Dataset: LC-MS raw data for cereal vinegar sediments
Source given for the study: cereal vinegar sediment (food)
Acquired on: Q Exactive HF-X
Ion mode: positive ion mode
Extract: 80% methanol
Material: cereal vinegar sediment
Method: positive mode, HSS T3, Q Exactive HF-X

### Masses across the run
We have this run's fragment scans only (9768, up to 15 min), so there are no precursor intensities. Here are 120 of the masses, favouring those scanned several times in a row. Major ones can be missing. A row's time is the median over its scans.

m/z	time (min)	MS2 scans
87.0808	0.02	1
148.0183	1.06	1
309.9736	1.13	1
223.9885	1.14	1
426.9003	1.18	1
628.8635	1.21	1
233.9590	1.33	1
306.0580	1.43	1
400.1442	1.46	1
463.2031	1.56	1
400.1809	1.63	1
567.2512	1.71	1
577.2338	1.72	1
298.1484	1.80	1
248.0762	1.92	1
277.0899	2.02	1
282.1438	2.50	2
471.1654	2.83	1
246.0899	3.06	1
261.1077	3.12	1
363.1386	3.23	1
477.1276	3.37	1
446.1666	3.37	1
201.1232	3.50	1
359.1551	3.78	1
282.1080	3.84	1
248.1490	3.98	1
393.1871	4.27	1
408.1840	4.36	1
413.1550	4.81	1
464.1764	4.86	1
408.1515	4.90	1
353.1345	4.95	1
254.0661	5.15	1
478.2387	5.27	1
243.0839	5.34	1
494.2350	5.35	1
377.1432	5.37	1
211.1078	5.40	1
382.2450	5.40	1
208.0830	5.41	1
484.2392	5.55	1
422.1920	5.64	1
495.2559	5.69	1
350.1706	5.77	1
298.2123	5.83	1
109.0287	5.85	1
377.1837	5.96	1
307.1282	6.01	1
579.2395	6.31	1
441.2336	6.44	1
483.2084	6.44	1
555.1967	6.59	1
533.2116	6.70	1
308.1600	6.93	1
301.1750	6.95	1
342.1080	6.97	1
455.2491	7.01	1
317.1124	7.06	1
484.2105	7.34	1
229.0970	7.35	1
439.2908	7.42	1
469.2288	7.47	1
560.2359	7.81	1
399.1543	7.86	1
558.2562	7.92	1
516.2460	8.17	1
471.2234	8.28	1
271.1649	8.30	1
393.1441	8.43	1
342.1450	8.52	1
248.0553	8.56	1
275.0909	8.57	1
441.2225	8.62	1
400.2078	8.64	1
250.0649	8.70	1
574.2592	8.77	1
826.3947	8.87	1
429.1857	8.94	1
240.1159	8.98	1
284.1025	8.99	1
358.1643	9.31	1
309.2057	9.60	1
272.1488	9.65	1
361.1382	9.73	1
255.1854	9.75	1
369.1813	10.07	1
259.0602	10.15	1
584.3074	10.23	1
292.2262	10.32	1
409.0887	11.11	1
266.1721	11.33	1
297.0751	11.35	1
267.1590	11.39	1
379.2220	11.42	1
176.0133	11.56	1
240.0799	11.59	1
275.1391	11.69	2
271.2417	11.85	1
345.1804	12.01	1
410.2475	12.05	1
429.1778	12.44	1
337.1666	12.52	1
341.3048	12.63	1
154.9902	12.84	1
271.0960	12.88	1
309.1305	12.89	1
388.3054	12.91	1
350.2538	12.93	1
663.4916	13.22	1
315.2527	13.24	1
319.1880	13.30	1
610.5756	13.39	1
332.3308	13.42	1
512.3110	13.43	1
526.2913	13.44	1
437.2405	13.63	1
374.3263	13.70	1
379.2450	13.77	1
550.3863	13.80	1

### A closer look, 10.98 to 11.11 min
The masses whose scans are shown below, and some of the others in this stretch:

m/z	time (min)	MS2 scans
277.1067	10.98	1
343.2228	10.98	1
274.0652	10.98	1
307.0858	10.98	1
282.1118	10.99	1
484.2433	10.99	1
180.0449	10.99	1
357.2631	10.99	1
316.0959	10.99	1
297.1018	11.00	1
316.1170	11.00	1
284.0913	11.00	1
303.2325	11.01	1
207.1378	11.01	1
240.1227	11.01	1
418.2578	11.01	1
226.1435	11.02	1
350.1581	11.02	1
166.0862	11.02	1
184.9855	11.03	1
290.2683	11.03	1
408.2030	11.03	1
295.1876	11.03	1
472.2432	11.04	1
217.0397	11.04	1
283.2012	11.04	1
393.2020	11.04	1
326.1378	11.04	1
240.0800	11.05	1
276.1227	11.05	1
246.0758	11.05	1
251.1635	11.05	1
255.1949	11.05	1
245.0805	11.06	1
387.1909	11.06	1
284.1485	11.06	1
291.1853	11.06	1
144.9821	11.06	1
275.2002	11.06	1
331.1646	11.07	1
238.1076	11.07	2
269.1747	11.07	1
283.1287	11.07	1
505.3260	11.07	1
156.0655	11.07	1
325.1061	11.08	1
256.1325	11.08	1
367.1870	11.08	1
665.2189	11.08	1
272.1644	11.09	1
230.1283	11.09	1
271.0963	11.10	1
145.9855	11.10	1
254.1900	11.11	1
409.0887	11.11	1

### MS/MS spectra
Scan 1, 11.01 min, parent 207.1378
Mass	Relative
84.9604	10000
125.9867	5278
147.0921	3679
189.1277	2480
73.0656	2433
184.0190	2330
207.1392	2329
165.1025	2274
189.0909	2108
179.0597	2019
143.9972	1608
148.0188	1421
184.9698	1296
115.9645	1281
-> Best ion formula, uncertain: C13H19O2+. Much of the strong signal is not assigned to this ion.

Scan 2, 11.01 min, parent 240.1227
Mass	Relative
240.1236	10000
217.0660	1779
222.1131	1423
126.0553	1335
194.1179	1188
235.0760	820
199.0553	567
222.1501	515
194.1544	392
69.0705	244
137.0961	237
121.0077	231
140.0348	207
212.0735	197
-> Ion C12H18NO4+, likely [M+H]+ of C12H17NO4; structure open. This scan alone may not settle the call. Estimated probability 0.88.
Peak assignments:
  69.0705 C5H9+ (C7H9NO4 lost)
  126.0553 C6H8NO2+ (C6H10O2 lost)
  137.0961 C9H13O+ (C3H5NO3 lost)
  140.0348 C6H6NO3+ (C6H12O lost)
  194.1179 C11H16NO2+ (CH2O2 lost)
  222.1131 C12H16NO3+ (H2O lost)
  240.1236 C12H18NO4+ (precursor)

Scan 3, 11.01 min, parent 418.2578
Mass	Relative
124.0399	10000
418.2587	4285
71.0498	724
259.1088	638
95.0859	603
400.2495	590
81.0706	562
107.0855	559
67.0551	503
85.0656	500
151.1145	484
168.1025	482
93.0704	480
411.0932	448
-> Ion C24H36NO5+; neutral C24H35NO5, RDBE 8; structure open.
Peak assignments:
  67.0551 C5H7+
  71.0498 C4H7O+
  81.0706 C6H9+
  85.0656 C5H9O+
  93.0704 C7H9+
  95.0859 C7H11+
  107.0855 C8H11+
  124.0399 C6H6NO2+
  168.1025 C9H14NO2+
  400.2495 C24H34NO4+ (H2O lost)
  418.2587 C24H36NO5+ (precursor)

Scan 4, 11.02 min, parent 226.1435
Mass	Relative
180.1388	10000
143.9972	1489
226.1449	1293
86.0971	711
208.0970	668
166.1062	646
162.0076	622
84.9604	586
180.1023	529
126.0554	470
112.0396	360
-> Ion C12H20NO3+, likely [M+H]+ of C12H19NO3; structure open. Estimated probability 0.86. Class: Carboxylic acids and derivatives.
Peak assignments:
  86.0971 C5H12N+ (C7H8O3 lost)
  126.0554 C6H8NO2+ (C6H12O lost)
  180.1023 C10H14NO2+ (C2H6O lost)
  180.1388 C11H18NO+ (CH2O2 lost)
  226.1449 C12H20NO3+ (precursor)

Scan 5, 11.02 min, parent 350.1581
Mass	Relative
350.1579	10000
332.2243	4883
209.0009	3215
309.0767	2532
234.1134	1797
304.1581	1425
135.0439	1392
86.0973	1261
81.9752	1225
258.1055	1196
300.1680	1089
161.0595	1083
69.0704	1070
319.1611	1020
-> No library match. Formula: undetermined. By mass alone: 86.0973 C5H12N+, 69.0704 C5H9+.

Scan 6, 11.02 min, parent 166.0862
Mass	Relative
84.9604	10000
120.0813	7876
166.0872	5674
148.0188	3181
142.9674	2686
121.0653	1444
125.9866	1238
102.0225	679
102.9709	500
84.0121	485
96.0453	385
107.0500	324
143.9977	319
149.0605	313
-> The ion is C9H12NO2+.

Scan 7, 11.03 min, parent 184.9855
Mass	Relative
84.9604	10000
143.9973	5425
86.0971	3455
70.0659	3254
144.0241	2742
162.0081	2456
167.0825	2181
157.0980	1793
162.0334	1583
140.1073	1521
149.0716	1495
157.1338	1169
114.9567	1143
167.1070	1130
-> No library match. Formula: undetermined.

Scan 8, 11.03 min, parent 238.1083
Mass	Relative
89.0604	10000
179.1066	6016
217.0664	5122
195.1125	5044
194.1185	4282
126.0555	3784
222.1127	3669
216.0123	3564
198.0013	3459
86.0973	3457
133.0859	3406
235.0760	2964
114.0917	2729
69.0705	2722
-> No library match. Formula: undetermined. Precursor loses CO2 to 194.1185. By mass alone: 126.0555 C6H8NO2+, 114.0917 C6H12NO+, 89.0604 C4H9O2+, 86.0973 C5H12N+, 69.0705 C5H9+.

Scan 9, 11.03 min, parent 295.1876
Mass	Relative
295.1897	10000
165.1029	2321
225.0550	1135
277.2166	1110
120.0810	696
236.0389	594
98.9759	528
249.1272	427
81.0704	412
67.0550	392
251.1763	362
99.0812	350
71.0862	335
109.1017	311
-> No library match. Formula: undetermined. By mass alone: 120.0810 C8H10N+, 109.1017 C8H13+, 99.0812 C6H11O+, 81.0704 C6H9+, 71.0862 C5H11+, 67.0550 C5H7+.

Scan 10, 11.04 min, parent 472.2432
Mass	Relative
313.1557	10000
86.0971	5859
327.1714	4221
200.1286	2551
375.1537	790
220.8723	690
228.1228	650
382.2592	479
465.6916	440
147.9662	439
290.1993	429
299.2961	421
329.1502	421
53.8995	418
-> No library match. Formula candidates: C21H40NNaO7P+, score 0.41. By mass alone: 86.0971 C5H12N+.

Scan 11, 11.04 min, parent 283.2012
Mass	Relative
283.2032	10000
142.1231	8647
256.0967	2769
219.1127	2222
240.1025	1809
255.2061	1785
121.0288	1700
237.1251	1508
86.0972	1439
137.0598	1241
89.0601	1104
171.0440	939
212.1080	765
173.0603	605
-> Ion C15H27N2O3+, likely [M+H]+ of C15H26N2O3; structure open. This scan alone may not settle the call. Estimated probability 0.73.
Peak assignments:
  86.0972 C5H12N+ (C10H15NO3 lost)
  121.0288 C7H5O2+
  137.0598 C8H9O2+ (C7H18N2O lost)
  142.1231 C8H16NO+ (C7H11NO2 lost)
  283.2032 C15H27N2O3+ (precursor)

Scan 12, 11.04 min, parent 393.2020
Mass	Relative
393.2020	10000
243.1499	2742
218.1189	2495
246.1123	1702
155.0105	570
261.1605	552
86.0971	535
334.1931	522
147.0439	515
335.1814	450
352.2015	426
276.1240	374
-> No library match. Formula: undetermined. Precursor loses C5H8O4 to 261.1605. By mass alone: 86.0971 C5H12N+.

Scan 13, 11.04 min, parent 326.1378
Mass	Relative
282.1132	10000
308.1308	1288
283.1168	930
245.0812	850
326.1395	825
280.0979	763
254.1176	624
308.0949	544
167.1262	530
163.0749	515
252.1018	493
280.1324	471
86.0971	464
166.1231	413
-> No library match. Formula candidates: C19H20NO4+, score 0.87. The first would be C19H19NO4 as [M+H]+. Assuming C19H20NO4+: fragment formulas: 282.1132 C17H16NO3+, 280.0979 C17H14NO3+, 254.1176 C16H16NO2+, 245.0812 C14H13O4+, 86.0971 C5H12N+.

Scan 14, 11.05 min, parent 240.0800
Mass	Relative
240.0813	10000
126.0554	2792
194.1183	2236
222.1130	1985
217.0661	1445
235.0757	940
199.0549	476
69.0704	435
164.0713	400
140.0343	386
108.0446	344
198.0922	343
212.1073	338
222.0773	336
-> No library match. Formula: undetermined. By mass alone: 126.0554 C6H8NO2+, 108.0446 C6H6NO+, 69.0704 C5H9+.

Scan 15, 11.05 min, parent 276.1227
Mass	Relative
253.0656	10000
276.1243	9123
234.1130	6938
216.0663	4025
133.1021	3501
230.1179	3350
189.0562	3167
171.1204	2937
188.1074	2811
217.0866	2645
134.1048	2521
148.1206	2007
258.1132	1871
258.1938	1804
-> Best ion formula, uncertain: C15H18NO4+. Estimated probability 0.86.
Peak assignments:
  133.1021 C10H13+ (C5H5NO4 lost)
  188.1074 C12H14NO+ (C3H4O3 lost)
  189.0562 C11H9O3+ (C4H9NO lost)
  216.0663 C12H10NO3+ (C3H8O lost)
  217.0866 C13H13O3+ (C2H5NO lost)
  230.1179 C14H16NO2+ (CH2O2 lost)
  234.1130 C13H16NO3+ (C2H2O lost)
  258.1132 C15H16NO3+ (H2O lost)
  276.1243 C15H18NO4+ (precursor)

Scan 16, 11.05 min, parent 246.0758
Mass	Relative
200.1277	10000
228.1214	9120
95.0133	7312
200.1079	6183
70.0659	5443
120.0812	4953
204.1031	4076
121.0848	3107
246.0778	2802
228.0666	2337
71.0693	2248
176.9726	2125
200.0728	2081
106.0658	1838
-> Best ion formula, uncertain: C13H12NO4+.

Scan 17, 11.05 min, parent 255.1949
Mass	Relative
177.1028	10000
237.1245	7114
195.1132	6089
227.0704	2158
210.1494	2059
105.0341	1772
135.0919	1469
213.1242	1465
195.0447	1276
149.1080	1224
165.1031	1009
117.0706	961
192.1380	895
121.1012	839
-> Best ion formula, uncertain: C15H27O3+. This ion alone may not settle the call. Much of the strong signal is not assigned to this ion.

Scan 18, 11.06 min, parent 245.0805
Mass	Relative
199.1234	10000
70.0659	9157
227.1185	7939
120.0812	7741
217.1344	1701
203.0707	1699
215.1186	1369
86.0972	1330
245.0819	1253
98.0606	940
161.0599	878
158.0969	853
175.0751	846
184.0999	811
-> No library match. Formula: undetermined. Precursor loses C2H2O to 203.0707. By mass alone: 98.0606 C5H8NO+, 86.0972 C5H12N+, 70.0659 C4H8N+.

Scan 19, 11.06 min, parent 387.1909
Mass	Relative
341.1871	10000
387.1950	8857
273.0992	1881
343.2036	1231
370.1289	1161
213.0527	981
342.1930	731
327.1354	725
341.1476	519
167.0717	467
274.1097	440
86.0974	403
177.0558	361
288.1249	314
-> Ion C21H27N2O5+, likely [M+H]+ of C21H26N2O5; structure open. Estimated probability 0.81.
Peak assignments:
  86.0974 C5H12N+
  167.0717 C9H11O3+
  327.1354 C18H19N2O4+ (C3H8O lost)
  341.1871 C20H25N2O3+ (CH2O2 lost)
  343.2036 C20H27N2O3+ (CO2 lost)
  387.1950 C21H27N2O5+ (precursor)

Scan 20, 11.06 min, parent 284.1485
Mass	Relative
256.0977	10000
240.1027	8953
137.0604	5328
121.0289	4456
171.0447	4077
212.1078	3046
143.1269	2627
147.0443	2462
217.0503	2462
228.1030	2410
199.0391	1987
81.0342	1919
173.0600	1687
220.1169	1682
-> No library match. Formula: undetermined. By mass alone: 137.0604 C8H9O2+, 81.0342 C5H5O+.

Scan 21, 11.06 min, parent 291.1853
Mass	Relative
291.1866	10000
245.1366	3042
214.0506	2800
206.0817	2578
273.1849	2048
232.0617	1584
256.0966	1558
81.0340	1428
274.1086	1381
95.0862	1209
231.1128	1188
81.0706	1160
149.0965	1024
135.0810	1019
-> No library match. Formula: undetermined. By mass alone: 95.0862 C7H11+, 81.0706 C6H9+, 81.0340 C5H5O+.

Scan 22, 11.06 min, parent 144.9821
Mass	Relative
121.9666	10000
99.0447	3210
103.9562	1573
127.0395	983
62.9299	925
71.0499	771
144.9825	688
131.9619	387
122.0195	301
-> Reads as inorganic or metal-containing ion. Estimated probability 0.80.

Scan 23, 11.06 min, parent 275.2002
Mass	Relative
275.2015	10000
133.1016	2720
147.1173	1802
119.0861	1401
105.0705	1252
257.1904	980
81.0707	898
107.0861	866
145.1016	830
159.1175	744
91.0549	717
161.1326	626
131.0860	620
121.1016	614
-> The ion is C18H27O2+. Estimated probability 1.00. Class: Fatty Acyls.
Peak assignments:
  81.0707 C6H9+ (C12H18O2 lost)
  91.0549 C7H7+ (C11H20O2 lost)
  105.0705 C8H9+ (C10H18O2 lost)
  107.0861 C8H11+ (C10H16O2 lost)
  119.0861 C9H11+ (C9H16O2 lost)
  121.1016 C9H13+ (C9H14O2 lost)
  131.0860 C10H11+ (C8H16O2 lost)
  133.1016 C10H13+ (C8H14O2 lost)
  145.1016 C11H13+ (C7H14O2 lost)
  147.1173 C11H15+ (C7H12O2 lost)
  159.1175 C12H15+ (C6H12O2 lost)
  161.1326 C12H17+ (C6H10O2 lost)
  257.1904 C18H25O+ (H2O lost)
  275.2015 C18H27O2+ (precursor)

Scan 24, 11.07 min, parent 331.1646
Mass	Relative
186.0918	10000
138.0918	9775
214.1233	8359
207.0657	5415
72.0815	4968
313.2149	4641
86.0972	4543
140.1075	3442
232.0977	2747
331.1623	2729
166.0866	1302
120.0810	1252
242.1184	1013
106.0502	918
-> Best ion formula, uncertain: C18H23N2O4+. This scan alone may not settle the call. Estimated probability 0.72.
Peak assignments:
  72.0815 C4H10N+
  86.0972 C5H12N+
  106.0502 C3H8NO3+
  120.0810 C8H10N+
  138.0918 C8H12NO+ (C10H11NO3 lost)
  140.1075 C8H14NO+ (C10H9NO3 lost)
  166.0866 C9H12NO2+ (C9H11NO2 lost)
  186.0918 C12H12NO+ (C6H11NO3 lost)
  207.0657 C11H11O4+ (C7H12N2 lost)
  214.1233 C14H16NO+ (C4H7NO3 lost)
  232.0977 C13H14NO3+ (C5H9NO lost)
  242.1184 C15H16NO2+ (C3H7NO2 lost)

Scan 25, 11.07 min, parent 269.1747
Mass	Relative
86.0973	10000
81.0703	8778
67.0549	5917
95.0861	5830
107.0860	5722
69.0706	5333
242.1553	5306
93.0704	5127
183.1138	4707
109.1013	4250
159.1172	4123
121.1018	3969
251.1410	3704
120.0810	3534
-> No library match. Formula: undetermined. By mass alone: 121.1018 C9H13+, 120.0810 C8H10N+, 109.1013 C8H13+, 107.0860 C8H11+, 95.0861 C7H11+, 93.0704 C7H9+, 86.0973 C5H12N+, 81.0703 C6H9+, 69.0706 C5H9+, 67.0549 C5H7+.

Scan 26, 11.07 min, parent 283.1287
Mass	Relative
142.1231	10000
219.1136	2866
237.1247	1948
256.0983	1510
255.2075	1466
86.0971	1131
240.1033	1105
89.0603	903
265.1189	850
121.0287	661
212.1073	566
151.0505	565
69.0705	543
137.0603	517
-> Best ion formula, uncertain: C13H19N2O5+. This spectrum alone may not be enough to confirm it. Estimated probability 0.51.
Peak assignments:
  69.0705 C5H9+
  86.0971 C5H12N+ (C8H7NO5 lost)
  89.0603 C4H9O2+ (C9H10N2O3 lost)
  121.0287 C7H5O2+ (C6H14N2O3 lost)
  137.0603 C8H9O2+ (C5H10N2O3 lost)
  142.1231 C8H16NO+ (C5H3NO4 lost)
  151.0505 C7H7N2O2+ (C6H12O3 lost)
  219.1136 C12H15N2O2+ (CH2O2 + H2O lost)
  237.1247 C12H17N2O3+ (CH2O2 lost)
  265.1189 C13H17N2O4+ (H2O lost)

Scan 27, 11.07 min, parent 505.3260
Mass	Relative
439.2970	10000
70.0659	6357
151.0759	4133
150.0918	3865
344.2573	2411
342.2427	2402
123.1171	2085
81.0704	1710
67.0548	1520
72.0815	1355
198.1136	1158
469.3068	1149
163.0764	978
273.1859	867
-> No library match. Formula candidates: C28H45N2O6+, score 0.30. Precursor loses 2 H2O to 469.3068. By mass alone: 150.0918 C9H12NO+, 123.1171 C9H15+, 81.0704 C6H9+, 72.0815 C4H10N+, 70.0659 C4H8N+, 67.0548 C5H7+.

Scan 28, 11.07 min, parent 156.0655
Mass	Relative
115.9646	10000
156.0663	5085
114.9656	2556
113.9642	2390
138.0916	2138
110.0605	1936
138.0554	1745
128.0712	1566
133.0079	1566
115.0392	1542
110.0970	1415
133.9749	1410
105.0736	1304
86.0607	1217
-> Best ion formula, uncertain: C7H10NO3+. This spectrum alone may not be enough to confirm it.

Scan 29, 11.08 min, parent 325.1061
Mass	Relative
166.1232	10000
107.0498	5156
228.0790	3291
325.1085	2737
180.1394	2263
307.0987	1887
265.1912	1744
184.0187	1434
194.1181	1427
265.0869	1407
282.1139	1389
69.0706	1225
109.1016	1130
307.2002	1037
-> Best ion formula, uncertain: C19H17O5+.

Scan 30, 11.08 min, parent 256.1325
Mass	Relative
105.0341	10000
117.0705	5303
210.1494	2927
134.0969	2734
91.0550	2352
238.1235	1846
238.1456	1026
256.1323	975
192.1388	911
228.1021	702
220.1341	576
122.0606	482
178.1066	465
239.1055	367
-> Level 3: C16H17NO2 | [M+H]+ | N-Benzoyl-L-phenylalaninol or isomer | O=C(NC(CO)Cc1ccccc1)c1ccccc1.
Peak assignments:
  91.0550 C7H7+ (C9H11NO2 lost)
  105.0341 C7H5O+ (C9H13NO lost)
  117.0705 C9H9+ (C7H9NO2 lost)
  122.0606 C7H8NO+ (C9H10O lost)
  134.0969 C9H12N+ (C7H6O2 lost)
  238.1235 C16H16NO+ (H2O lost)
  256.1323 C16H18NO2+ (precursor)

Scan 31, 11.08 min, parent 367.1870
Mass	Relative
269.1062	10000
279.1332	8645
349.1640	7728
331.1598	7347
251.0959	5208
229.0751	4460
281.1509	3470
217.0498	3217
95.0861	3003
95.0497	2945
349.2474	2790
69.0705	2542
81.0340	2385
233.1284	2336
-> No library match. Formula: undetermined. By mass alone: 95.0861 C7H11+, 95.0497 C6H7O+, 81.0340 C5H5O+, 69.0705 C5H9+.

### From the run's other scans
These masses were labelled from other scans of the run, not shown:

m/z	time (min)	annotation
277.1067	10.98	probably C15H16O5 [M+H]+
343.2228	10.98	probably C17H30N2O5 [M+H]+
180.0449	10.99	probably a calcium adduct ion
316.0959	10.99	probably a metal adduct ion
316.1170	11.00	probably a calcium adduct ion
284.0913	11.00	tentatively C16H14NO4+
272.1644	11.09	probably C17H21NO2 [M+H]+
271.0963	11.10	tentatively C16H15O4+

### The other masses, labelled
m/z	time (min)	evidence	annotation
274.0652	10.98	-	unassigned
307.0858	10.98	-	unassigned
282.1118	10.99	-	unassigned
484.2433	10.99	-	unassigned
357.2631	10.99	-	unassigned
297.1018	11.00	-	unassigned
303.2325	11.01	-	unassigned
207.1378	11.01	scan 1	tentatively C13H19O2+ (the spectrum may be mixed)
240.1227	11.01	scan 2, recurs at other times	probably C12H17NO4 [M+H]+ (perhaps background, or a peak's tail)
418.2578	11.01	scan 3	C24H36NO5+
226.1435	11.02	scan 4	probably C12H19NO3 [M+H]+
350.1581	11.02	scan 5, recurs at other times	unassigned (perhaps background, or a peak's tail)
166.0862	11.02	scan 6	probably C9H12NO2+
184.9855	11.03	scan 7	unassigned
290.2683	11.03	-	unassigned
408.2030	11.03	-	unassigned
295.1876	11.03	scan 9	unassigned
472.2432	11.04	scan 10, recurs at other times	unassigned (perhaps background, or a peak's tail)
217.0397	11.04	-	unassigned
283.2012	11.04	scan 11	probably C15H26N2O3 [M+H]+
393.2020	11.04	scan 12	unassigned
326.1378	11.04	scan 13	unassigned
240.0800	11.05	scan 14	unassigned
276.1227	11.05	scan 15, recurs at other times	tentatively C15H18NO4+ (perhaps background, or a peak's tail)
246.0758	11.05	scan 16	tentatively C13H12NO4+
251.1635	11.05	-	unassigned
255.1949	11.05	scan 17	tentatively C15H27O3+ (the spectrum may be mixed)
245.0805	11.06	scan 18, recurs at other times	unassigned (perhaps background, or a peak's tail)
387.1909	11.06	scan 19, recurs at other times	probably C21H26N2O5 [M+H]+ (perhaps background, or a peak's tail)
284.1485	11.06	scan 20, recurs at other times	unassigned (perhaps background, or a peak's tail)
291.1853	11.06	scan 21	unassigned
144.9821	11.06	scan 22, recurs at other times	probably an inorganic or metal-containing ion (perhaps background, or a peak's tail)
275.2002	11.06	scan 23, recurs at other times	C18H27O2+ (perhaps background, or a peak's tail)
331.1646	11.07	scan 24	tentatively C18H23N2O4+
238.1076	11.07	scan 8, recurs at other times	unassigned (perhaps background, or a peak's tail)
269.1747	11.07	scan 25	unassigned
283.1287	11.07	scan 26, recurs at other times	tentatively C13H19N2O5+ (perhaps background, or a peak's tail)
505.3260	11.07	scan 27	unassigned
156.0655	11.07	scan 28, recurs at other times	tentatively C7H10NO3+ (perhaps background, or a peak's tail)
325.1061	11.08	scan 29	tentatively C19H17O5+
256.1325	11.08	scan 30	tentatively N-Benzoyl-L-phenylalaninol or an isomer, C16H17NO2 [M+H]+
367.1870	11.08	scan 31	unassigned
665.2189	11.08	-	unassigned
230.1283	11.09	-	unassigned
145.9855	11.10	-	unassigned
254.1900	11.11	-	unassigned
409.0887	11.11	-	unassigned